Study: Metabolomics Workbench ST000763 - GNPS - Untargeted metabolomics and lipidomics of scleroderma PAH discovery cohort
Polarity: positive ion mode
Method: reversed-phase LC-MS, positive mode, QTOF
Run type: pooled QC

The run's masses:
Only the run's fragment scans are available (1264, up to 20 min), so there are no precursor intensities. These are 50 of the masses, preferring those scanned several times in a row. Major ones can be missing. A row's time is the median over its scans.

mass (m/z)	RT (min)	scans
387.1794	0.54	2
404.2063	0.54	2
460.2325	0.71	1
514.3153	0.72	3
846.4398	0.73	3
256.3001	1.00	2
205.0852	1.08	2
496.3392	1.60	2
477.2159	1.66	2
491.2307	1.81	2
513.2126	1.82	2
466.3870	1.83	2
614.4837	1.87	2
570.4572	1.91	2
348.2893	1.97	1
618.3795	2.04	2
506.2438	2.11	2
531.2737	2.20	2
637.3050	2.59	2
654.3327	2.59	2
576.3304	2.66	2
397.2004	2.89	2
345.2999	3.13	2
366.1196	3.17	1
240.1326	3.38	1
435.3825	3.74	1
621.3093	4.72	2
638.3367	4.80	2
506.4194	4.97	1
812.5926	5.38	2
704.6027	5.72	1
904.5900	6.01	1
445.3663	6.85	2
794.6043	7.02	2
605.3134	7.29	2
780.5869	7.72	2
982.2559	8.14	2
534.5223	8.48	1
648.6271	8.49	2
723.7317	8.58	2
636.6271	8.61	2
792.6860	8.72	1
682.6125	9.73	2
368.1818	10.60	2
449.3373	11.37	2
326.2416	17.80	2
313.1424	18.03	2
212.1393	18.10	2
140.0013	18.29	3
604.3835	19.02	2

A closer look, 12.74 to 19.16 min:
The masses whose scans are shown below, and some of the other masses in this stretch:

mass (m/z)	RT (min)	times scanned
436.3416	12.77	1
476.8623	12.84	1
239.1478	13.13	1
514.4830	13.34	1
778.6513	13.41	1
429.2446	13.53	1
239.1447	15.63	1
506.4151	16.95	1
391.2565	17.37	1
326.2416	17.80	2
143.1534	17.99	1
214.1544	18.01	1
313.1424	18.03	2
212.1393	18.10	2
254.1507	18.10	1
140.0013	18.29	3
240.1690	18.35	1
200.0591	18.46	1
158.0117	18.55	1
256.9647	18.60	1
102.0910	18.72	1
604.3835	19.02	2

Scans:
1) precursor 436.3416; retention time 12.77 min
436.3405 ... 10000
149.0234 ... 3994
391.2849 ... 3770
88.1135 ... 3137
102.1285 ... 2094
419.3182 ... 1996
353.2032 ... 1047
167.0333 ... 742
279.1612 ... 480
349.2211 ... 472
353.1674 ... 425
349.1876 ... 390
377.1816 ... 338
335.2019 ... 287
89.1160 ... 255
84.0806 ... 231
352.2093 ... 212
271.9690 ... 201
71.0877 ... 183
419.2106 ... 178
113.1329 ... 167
Precursor loses C2H7N to 391.2849. Tentative composition C26H46NO4+. Another ion of the same compound would help confirm this. (p = 0.89)

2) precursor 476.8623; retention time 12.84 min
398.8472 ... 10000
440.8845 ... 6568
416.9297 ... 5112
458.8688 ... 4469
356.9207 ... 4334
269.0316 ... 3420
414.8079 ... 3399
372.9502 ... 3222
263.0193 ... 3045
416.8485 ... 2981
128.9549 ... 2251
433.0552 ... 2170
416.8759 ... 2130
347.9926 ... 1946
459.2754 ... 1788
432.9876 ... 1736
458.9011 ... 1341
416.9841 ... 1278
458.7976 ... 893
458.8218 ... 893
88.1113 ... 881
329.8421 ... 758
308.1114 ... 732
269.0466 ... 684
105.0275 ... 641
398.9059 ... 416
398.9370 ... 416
Reads as inorganic or metal-containing ion. (p = 0.65)

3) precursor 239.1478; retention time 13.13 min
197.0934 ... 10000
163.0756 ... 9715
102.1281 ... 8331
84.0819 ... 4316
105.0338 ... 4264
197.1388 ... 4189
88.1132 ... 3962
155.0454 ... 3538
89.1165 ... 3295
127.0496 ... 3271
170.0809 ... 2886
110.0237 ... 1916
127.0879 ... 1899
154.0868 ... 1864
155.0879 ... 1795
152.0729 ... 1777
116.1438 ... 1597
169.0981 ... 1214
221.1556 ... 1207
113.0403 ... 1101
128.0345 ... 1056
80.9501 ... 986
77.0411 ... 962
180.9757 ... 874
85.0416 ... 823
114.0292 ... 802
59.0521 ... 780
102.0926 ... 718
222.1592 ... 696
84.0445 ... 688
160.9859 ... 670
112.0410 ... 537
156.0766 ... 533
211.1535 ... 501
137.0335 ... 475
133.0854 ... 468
Precursor loses C2H2O to 197.1388. Low-mass fragments fit 127.0496 C5H7N2O2+, 116.1438 C7H18N+, 102.1281 C6H16N+, 84.0445 C4H6NO+.

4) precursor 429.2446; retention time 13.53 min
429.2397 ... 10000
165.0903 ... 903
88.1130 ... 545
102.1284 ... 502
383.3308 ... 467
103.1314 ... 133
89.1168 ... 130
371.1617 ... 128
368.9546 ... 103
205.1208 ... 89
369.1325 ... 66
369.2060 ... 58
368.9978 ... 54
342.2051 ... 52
Low-mass fragments fit 102.1284 C6H16N+, 88.1130 C5H14N+.

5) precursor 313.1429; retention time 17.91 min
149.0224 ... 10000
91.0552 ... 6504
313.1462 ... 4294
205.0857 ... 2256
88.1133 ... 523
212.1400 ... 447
[M+H]+ of C19H20O4; probably Benzyl butyl phthalate, CCCCOC(=O)c1ccccc1C(=O)OCc1ccccc1 or a near isomer. (p = 0.80) Likely class: Benzene and substituted derivatives. A better scan would help confirm this.

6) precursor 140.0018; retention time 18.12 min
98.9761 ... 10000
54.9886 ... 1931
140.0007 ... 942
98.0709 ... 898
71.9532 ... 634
Reads as inorganic or metal-containing ion. (p = 0.80)

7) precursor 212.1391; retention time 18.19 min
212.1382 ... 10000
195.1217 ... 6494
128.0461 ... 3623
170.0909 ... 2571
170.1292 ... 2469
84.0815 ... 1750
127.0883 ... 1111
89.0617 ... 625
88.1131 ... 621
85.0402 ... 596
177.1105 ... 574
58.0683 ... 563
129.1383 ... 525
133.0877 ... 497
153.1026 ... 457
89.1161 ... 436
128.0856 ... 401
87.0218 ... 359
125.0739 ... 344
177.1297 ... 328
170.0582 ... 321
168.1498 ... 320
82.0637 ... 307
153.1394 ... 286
Precursor loses C2H2O to 170.1292. Tentative composition C10H18N3O2+. This spectrum alone may not be enough to confirm it.

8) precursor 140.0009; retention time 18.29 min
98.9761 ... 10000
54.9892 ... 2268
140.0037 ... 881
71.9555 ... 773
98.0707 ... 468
Reads as inorganic or metal-containing ion. (p = 0.80)

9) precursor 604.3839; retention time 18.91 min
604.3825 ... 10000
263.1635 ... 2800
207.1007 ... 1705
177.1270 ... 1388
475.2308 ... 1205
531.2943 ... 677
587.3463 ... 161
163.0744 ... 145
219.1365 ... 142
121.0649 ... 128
[M+NH4]+ of C34H50O8; best candidate, uncertain: Cc1cc(CCC(=O)OCCOCCOCCOC(=O)CCc2cc(C)c(O)c(C(C)(C)C)c2)cc(C(C)(C)C)c1O. (p = 0.68). Likely class: Benzene and substituted derivatives.
Ranked candidates for C34H50O8 [M+NH4]+: Cc1cc(CCC(=O)OCCOCCOCCOC(=O)CCc2cc(C)c(O)c(C(C)(C)C)c2)cc(C(C)(C)C)c1O: 68%; Cc1cc(O)c(C(C)(C)C)cc1CCC(=O)OCCOCCOCCOC(=O)CCc1cc(C(C)(C)C)c(O)cc1C: 5%; not listed: 27%

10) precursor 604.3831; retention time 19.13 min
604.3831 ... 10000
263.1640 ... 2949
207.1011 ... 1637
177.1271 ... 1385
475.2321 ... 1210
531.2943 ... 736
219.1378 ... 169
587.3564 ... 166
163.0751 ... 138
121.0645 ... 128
The ion is C34H54NO8+. (p = 0.98) Likely class: Benzene and substituted derivatives.

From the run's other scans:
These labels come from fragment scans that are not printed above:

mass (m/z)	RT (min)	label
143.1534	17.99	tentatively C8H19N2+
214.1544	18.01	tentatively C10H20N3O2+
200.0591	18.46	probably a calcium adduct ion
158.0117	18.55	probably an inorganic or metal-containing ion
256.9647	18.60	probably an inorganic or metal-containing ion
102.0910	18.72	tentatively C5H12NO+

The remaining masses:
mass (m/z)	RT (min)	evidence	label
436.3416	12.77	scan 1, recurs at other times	tentatively C26H46NO4+ (perhaps background, or a peak's tail)
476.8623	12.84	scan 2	probably an inorganic or metal-containing ion
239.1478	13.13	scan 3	no label
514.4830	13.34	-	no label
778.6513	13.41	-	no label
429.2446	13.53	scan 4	no label
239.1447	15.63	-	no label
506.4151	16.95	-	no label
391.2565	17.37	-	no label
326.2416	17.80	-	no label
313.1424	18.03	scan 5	likely Benzyl butyl phthalate or an isomer, C19H20O4 [M+H]+, usually a lab contaminant
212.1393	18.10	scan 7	tentatively C10H18N3O2+
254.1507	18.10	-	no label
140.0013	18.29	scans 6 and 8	probably an inorganic or metal-containing ion
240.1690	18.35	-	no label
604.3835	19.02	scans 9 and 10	tentatively Cc1cc(CCC(=O)OCCOCCOCCOC(=O)CCc2cc(C)c(O)c(C(C)(C)C)c2)cc(C(C)(C)C)c1O, C34H50O8 [M+NH4]+, usually a lab contaminant